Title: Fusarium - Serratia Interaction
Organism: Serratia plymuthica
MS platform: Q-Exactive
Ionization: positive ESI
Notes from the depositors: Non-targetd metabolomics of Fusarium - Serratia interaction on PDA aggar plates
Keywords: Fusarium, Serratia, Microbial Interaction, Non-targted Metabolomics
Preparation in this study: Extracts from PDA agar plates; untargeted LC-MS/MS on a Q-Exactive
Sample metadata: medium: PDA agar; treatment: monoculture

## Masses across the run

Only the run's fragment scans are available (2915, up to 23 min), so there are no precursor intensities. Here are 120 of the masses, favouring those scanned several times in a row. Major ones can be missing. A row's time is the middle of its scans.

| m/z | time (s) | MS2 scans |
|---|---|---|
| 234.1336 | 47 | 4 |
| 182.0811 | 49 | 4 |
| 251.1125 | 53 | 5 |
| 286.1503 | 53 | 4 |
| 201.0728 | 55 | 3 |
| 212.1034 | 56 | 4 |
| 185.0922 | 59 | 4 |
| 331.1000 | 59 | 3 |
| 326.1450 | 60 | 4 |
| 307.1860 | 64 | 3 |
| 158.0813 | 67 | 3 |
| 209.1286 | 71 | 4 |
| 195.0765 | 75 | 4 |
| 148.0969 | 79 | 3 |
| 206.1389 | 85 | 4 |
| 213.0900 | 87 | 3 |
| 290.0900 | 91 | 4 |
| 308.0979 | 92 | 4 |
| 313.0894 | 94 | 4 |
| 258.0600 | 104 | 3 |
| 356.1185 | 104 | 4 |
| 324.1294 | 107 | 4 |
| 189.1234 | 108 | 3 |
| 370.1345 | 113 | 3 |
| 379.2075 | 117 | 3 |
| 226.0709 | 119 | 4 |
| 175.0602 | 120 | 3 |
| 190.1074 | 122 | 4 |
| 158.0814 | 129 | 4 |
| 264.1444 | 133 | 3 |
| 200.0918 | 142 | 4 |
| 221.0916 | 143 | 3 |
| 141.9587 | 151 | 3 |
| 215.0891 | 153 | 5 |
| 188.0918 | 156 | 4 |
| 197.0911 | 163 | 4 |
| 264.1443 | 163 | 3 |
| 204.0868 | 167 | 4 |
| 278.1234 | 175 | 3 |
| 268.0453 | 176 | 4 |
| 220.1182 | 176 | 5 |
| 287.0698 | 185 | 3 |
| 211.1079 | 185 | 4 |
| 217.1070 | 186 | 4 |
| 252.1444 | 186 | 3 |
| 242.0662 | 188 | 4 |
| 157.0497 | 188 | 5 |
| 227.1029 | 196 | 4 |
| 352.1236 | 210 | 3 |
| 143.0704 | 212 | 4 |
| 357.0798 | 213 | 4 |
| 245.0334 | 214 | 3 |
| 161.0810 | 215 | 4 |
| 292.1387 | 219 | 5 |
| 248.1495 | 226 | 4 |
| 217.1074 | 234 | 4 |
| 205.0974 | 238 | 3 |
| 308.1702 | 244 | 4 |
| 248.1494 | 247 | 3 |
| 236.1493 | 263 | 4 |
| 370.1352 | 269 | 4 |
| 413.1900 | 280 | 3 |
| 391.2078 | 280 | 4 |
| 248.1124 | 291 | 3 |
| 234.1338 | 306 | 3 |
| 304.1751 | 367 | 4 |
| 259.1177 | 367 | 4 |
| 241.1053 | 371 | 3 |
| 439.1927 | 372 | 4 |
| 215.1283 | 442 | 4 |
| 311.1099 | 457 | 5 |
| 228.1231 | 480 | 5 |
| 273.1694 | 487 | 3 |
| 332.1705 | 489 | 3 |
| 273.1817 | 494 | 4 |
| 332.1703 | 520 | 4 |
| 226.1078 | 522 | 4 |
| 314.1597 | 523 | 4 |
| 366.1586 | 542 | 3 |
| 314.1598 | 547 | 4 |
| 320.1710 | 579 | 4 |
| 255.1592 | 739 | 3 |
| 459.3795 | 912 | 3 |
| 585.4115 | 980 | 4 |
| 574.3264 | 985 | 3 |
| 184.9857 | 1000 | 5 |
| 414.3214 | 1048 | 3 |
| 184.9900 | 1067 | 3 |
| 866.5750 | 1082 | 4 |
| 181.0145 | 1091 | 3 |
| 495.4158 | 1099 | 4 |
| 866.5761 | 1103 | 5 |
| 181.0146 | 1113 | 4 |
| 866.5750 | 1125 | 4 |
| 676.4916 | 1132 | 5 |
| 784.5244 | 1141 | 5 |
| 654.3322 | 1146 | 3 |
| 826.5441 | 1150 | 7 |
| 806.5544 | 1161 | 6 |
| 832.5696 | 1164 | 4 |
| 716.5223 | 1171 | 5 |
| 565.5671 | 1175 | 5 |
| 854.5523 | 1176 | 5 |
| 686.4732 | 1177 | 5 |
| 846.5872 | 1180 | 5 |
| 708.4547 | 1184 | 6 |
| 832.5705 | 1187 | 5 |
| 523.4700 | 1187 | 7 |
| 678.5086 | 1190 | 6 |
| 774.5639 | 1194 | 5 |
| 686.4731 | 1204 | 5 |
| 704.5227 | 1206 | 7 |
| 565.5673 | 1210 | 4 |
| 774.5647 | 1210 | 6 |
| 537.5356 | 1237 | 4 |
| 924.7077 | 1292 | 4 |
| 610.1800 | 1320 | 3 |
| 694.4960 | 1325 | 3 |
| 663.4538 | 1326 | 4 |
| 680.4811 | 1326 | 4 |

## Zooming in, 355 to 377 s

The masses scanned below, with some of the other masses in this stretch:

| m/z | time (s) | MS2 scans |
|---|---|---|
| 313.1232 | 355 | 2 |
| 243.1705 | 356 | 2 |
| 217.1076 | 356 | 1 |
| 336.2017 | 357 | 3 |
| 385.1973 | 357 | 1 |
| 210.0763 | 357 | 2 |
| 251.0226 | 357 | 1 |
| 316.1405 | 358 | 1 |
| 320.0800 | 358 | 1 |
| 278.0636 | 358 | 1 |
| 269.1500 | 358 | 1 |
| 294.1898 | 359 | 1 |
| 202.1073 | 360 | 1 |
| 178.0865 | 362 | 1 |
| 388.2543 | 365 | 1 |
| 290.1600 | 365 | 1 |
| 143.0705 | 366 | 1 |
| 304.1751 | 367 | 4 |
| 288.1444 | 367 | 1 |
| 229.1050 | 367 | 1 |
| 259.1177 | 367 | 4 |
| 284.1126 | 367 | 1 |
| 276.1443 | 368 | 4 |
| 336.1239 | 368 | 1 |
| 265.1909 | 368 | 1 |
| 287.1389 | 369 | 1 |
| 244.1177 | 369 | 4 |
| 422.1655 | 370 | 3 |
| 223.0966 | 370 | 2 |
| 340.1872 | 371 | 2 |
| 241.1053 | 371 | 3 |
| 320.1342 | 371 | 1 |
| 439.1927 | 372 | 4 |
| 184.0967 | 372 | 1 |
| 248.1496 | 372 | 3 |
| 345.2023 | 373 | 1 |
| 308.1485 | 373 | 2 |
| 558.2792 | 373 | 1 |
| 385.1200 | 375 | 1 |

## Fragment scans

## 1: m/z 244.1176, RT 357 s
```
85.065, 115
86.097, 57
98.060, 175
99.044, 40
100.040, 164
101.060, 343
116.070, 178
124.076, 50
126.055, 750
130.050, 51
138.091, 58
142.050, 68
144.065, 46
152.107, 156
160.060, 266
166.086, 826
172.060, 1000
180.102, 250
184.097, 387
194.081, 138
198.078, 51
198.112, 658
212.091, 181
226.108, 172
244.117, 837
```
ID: The ion is C11H18NO5+. (p = 0.99). Class: Carboxylic acids and derivatives.
Peak assignments: 85.065 C5H9O+ | 86.097 C5H12N+ | 98.060 C5H8NO+ | 99.044 C5H7O2+ | 100.040 C4H6NO2+ | 101.060 C5H9O2+ | 116.070 C5H10NO2+ | 124.076 C7H10NO+ | 126.055 C6H8NO2+ | 130.050 C5H8NO3+ | 138.091 C8H12NO+ | 142.050 C6H8NO3+ | 144.065 C6H10NO3+ | 152.107 C9H14NO+ (C2H4O4 lost) | 160.060 C6H10NO4+ (C5H8O lost) | 166.086 C9H12NO2+ (C2H6O3 lost) | 172.060 C7H10NO4+ (C4H8O lost) | 180.102 C10H14NO2+ (CH2O2 + H2O lost) | 184.097 C9H14NO3+ (C2H4O2 lost) | 194.081 C10H12NO3+ | 198.112 C10H16NO3+ (CH2O2 lost) | 212.091 C10H14NO4+ (CH4O lost) | 226.108 C11H16NO4+ (H2O lost) | 244.117 C11H18NO5+ (precursor)

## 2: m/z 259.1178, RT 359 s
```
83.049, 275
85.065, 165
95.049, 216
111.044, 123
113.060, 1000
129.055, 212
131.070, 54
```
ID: The ion is C12H19O6+. (p = 1.00).
Peak assignments: 83.049 C5H7O+ | 85.065 C5H9O+ | 95.049 C6H7O+ | 111.044 C6H7O2+ | 113.060 C6H9O2+ | 129.055 C6H9O3+ | 131.070 C6H11O3+

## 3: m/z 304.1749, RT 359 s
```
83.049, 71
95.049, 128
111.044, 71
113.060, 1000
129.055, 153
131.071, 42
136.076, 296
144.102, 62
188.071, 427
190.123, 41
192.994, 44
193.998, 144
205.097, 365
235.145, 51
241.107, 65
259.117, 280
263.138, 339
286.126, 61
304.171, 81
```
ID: Ion formula probably C14H26NO6+. A better scan would help confirm this. (p = 0.80).
Peak assignments: 83.049 C5H7O+ | 95.049 C6H7O+ | 111.044 C6H7O2+ | 113.060 C6H9O2+ | 129.055 C6H9O3+ | 131.071 C6H11O3+ | 188.071 C11H10NO2+ | 190.123 C12H16NO+ | 241.107 C12H17O5+ | 259.117 C12H19O6+ (C2H7N lost)

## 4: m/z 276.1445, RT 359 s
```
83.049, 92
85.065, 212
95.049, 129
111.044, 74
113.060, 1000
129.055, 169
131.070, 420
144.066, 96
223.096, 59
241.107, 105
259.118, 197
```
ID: The ion is C12H22NO6+. (p = 1.00).
Peak assignments: 83.049 C5H7O+ | 85.065 C5H9O+ | 95.049 C6H7O+ | 111.044 C6H7O2+ | 113.060 C6H9O2+ | 129.055 C6H9O3+ | 131.070 C6H11O3+ | 223.096 C12H15O4+ (2 H2O + NH3 lost) | 241.107 C12H17O5+ (H2O + NH3 lost) | 259.118 C12H19O6+ (NH3 lost)

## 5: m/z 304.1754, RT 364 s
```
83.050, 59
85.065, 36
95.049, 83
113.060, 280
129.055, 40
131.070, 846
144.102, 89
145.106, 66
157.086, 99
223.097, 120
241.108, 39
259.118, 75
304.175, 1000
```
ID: Ion C14H26NO6+, likely [M+NH4]+ of C14H22O6; structure open. (p = 0.73).
Peak assignments: 83.050 C5H7O+ | 85.065 C5H9O+ | 95.049 C6H7O+ | 113.060 C6H9O2+ | 129.055 C6H9O3+ | 131.070 C6H11O3+ | 157.086 C8H13O3+ | 223.097 C12H15O4+ | 241.108 C12H17O5+ | 259.118 C12H19O6+ (C2H7N lost) | 304.175 C14H26NO6+ (precursor)

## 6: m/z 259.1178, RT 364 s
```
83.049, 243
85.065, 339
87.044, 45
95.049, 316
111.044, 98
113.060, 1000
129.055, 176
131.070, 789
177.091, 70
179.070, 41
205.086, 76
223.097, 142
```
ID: The ion is C12H19O6+. (p = 1.00).
Peak assignments: 83.049 C5H7O+ | 85.065 C5H9O+ | 87.044 C4H7O2+ | 95.049 C6H7O+ | 111.044 C6H7O2+ | 113.060 C6H9O2+ | 129.055 C6H9O3+ | 131.070 C6H11O3+ | 177.091 C11H13O2+ | 179.070 C10H11O3+ | 205.086 C12H13O3+ (3 H2O lost) | 223.097 C12H15O4+ (2 H2O lost)

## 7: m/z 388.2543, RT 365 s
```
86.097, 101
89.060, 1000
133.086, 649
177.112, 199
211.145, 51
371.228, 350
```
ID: Best structure, with high confidence: Octaethylene glycol, OCCOCCOCCOCCOCCOCCOCCOCCO (C16H34O9, [M+NH4]+). (p = 0.90). Class: Organooxygen compounds.
Chance of each structure for C16H34O9 [M+NH4]+: Octaethylene glycol, OCCOCCOCCOCCOCCOCCOCCOCCO (0.90) | other (0.10)
Peak assignments: 89.060 C4H9O2+ (*CCOCCO) | 133.086 C6H13O3+ (*CCOCCOCCO) | 177.112 C8H17O4+ (*CCOCCOCCOCCO) | 371.228 C16H35O9+ (NH3 lost)

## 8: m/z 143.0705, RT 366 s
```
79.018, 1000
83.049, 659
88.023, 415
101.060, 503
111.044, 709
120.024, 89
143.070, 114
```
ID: The ion is C7H11O3+. (p = 1.00).
Chance of each structure for C7H10O3 [M+H]+: 4,4-dimethoxycyclopent-2-en-1-one, COC1(OC)C=CC(=O)C1 (0.25) | 3,4-dimethoxycyclopent-2-en-1-one, COC1=CC(=O)CC1OC (0.11) | 3,5-dimethoxycyclopent-2-en-1-one, COC1=CC(=O)C(OC)C1 (0.03) | other (0.61)
Peak assignments: 79.018 C5H3O+ | 83.049 C5H7O+ (C2H4O2 lost) | 101.060 C5H9O2+ (C2H2O lost) | 111.044 C6H7O2+ (CH4O lost) | 143.070 C7H11O3+ (precursor)

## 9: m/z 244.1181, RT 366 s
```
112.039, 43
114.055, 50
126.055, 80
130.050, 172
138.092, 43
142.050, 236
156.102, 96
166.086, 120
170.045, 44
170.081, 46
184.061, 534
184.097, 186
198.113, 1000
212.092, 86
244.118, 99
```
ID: The ion is C11H18NO5+. (p = 1.00). Class: Carboxylic acids and derivatives.
Chance of each structure for C11H19NO6 [M+H-H2O]+: Leucinopine, CC(C)CC(NC(CCC(=O)O)C(=O)O)C(=O)O (0.19) | other (0.81)
Peak assignments: 112.039 C5H6NO2+ | 114.055 C5H8NO2+ | 126.055 C6H8NO2+ | 130.050 C5H8NO3+ | 138.092 C8H12NO+ | 142.050 C6H8NO3+ | 156.102 C8H14NO2+ (C3H4O3 lost) | 166.086 C9H12NO2+ (C2H6O3 lost) | 170.045 C7H8NO4+ (C4H10O lost) | 170.081 C8H12NO3+ (C3H6O2 lost) | 184.061 C8H10NO4+ (C3H8O lost) | 184.097 C9H14NO3+ (C2H4O2 lost) | 198.113 C10H16NO3+ (CH2O2 lost) | 212.092 C10H14NO4+ (CH4O lost) | 244.118 C11H18NO5+ (precursor)

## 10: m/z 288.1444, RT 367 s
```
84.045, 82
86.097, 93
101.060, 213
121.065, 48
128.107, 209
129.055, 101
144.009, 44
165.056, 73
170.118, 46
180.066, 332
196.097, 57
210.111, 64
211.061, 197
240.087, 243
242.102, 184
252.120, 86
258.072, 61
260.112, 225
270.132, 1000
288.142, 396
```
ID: Neutral losses: C2H4 to 260.112, C2H6O to 242.102. Fragments with one fitting formula: 129.055 C6H9O3+, 128.107 C7H14NO+, 86.097 C5H12N+, 84.045 C4H6NO+.

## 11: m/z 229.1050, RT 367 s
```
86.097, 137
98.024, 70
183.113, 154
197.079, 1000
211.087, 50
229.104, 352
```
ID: Neutral losses: CH4O to 197.079. Fragments with one fitting formula: 86.097 C5H12N+.

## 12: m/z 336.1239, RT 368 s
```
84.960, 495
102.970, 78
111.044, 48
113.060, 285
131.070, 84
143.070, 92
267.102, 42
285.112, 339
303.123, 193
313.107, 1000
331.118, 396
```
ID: Probably not a sample metabolite as such: calcium adduct ion, CaC14H22N3O4+. (p = 0.66)

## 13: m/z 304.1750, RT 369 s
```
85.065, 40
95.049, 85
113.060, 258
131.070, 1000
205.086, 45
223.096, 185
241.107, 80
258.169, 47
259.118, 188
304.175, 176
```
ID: Ion C14H26NO6+, likely [M+NH4]+ of C14H22O6; structure open. (p = 0.74).
Peak assignments: 85.065 C5H9O+ | 95.049 C6H7O+ | 113.060 C6H9O2+ | 131.070 C6H11O3+ | 205.086 C12H13O3+ | 223.096 C12H15O4+ | 241.107 C12H17O5+ | 258.169 C13H24NO4+ (CH2O2 lost) | 259.118 C12H19O6+ (C2H7N lost) | 304.175 C14H26NO6+ (precursor)

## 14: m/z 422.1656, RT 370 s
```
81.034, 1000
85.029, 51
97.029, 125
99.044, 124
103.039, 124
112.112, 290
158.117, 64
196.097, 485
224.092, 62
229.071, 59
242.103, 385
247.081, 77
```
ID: The ion is C17H28NO11+. (p = 0.93).
Peak assignments: 81.034 C5H5O+ | 85.029 C4H5O2+ | 97.029 C5H5O2+ | 99.044 C5H7O2+ | 103.039 C4H7O3+ | 112.112 C7H14N+ | 158.117 C8H16NO2+ | 196.097 C10H14NO3+ | 224.092 C11H14NO4+ | 229.071 C10H13O6+ | 242.103 C11H16NO5+ | 247.081 C10H15O7+

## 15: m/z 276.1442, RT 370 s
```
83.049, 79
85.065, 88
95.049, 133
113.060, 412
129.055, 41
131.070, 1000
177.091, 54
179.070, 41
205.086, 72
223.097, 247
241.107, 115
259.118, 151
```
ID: The ion is C12H22NO6+. (p = 1.00).
Peak assignments: 83.049 C5H7O+ | 85.065 C5H9O+ | 95.049 C6H7O+ | 113.060 C6H9O2+ | 129.055 C6H9O3+ | 131.070 C6H11O3+ | 177.091 C11H13O2+ | 179.070 C10H11O3+ | 205.086 C12H13O3+ | 223.097 C12H15O4+ (2 H2O + NH3 lost) | 241.107 C12H17O5+ (H2O + NH3 lost) | 259.118 C12H19O6+ (NH3 lost)

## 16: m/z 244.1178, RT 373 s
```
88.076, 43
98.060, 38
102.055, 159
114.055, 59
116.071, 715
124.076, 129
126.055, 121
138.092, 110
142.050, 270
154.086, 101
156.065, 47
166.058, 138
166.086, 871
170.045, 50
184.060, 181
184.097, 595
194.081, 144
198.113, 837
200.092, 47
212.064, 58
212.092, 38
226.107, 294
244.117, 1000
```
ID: The ion is C11H18NO5+. (p = 1.00). Class: Carboxylic acids and derivatives.
Chance of each structure for C11H19NO6 [M+H-H2O]+: Leucinopine, CC(C)CC(NC(CCC(=O)O)C(=O)O)C(=O)O (0.19) | other (0.81)
Peak assignments: 88.076 C4H10NO+ | 98.060 C5H8NO+ | 102.055 C4H8NO2+ | 114.055 C5H8NO2+ | 116.071 C5H10NO2+ | 124.076 C7H10NO+ | 126.055 C6H8NO2+ | 138.092 C8H12NO+ | 142.050 C6H8NO3+ | 154.086 C8H12NO2+ (C3H6O3 lost) | 156.065 C7H10NO3+ (C4H8O2 lost) | 166.086 C9H12NO2+ (C2H6O3 lost) | 170.045 C7H8NO4+ (C4H10O lost) | 184.060 C8H10NO4+ (C3H8O lost) | 184.097 C9H14NO3+ (C2H4O2 lost) | 194.081 C10H12NO3+ | 198.113 C10H16NO3+ (CH2O2 lost) | 200.092 C9H14NO4+ (C2H4O lost) | 212.092 C10H14NO4+ (CH4O lost) | 226.107 C11H16NO4+ (H2O lost) | 244.117 C11H18NO5+ (precursor)

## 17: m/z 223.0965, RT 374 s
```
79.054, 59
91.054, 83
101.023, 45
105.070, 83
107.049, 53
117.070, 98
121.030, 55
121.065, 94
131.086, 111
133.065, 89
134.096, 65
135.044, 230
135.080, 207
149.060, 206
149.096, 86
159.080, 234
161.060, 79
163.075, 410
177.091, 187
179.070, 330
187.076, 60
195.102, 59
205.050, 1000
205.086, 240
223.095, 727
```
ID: The ion is C12H15O4+. (p = 1.00).
Chance of each structure for C12H16O5 [M+H-H2O]+: 2-carboxyethyl-5-furanpentanoic acid, O=C(O)CCCCc1ccc(CCC(=O)O)o1 (0.10) | other (0.90)
Peak assignments: 79.054 C6H7+ | 91.054 C7H7+ | 101.023 C4H5O3+ | 105.070 C8H9+ | 107.049 C7H7O+ | 117.070 C9H9+ | 121.065 C8H9O+ | 131.086 C10H11+ (C2H4O4 lost) | 133.065 C9H9O+ (C3H6O3 lost) | 135.044 C8H7O2+ (C4H8O2 lost) | 135.080 C9H11O+ (C3H4O3 lost) | 149.060 C9H9O2+ (C3H6O2 lost) | 149.096 C10H13O+ (C2H2O3 lost) | 159.080 C11H11O+ (CH2O2 + H2O lost) | 161.060 C10H9O2+ (C2H6O2 lost) | 163.075 C10H11O2+ (C2H4O2 lost) | 177.091 C11H13O2+ (CH2O2 lost) | 179.070 C10H11O3+ (C2H4O lost) | 187.076 C12H11O2+ (2 H2O lost) | 195.102 C11H15O3+ (CO lost) | 205.086 C12H13O3+ (H2O lost) | 223.095 C12H15O4+ (precursor)

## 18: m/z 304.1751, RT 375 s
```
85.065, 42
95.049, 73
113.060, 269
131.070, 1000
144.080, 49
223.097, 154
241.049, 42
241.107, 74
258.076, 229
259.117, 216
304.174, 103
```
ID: Ion C14H26NO6+, likely [M+NH4]+ of C14H22O6; structure open. (p = 0.72).
Peak assignments: 85.065 C5H9O+ | 95.049 C6H7O+ | 113.060 C6H9O2+ | 131.070 C6H11O3+ | 223.097 C12H15O4+ | 241.107 C12H17O5+ | 259.117 C12H19O6+ (C2H7N lost) | 304.174 C14H26NO6+ (precursor)

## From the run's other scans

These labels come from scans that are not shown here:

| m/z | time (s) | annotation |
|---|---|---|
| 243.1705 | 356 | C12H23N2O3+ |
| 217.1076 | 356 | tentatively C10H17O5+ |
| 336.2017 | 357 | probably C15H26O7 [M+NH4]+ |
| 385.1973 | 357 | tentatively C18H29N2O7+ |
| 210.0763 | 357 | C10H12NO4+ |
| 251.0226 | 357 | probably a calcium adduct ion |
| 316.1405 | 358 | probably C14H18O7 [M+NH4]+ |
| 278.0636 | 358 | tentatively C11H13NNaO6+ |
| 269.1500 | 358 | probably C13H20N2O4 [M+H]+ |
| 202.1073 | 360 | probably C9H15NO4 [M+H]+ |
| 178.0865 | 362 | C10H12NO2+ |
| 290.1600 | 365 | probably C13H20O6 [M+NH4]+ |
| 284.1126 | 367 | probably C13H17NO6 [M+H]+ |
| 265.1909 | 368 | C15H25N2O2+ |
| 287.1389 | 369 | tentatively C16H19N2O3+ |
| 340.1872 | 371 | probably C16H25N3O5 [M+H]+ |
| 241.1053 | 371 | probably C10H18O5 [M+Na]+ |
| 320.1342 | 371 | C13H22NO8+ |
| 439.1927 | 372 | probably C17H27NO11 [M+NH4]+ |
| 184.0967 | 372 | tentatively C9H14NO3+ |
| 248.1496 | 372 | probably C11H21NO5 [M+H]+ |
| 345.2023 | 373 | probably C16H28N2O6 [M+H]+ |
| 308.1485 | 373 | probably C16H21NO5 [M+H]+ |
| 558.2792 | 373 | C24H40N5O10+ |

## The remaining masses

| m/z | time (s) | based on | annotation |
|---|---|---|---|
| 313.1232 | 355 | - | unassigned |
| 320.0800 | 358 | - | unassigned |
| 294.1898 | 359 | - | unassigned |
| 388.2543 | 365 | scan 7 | Octaethylene glycol, C16H34O9 [M+NH4]+, usually a lab contaminant |
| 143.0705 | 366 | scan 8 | C7H11O3+ |
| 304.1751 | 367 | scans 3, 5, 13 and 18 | probably C14H22O6 [M+NH4]+ |
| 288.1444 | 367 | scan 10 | unassigned |
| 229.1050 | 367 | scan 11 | unassigned |
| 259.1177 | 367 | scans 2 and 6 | C12H19O6+ |
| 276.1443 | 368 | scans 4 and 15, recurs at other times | C12H22NO6+ (perhaps background, or a peak's tail) |
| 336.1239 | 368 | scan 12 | probably a calcium adduct ion |
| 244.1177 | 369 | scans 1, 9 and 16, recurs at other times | C11H18NO5+ (perhaps background, or a peak's tail) |
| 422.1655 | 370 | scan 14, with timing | probably [M+H]+ of the molecule that gives 439.1927 (C17H27NO11) |
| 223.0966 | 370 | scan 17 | C12H15O4+ |
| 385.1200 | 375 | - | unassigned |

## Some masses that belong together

- At 372 s, 2 masses probably come from one molecule, C17H27NO11: 439.1927 [M+NH4]+ and 422.1655 [M+H]+.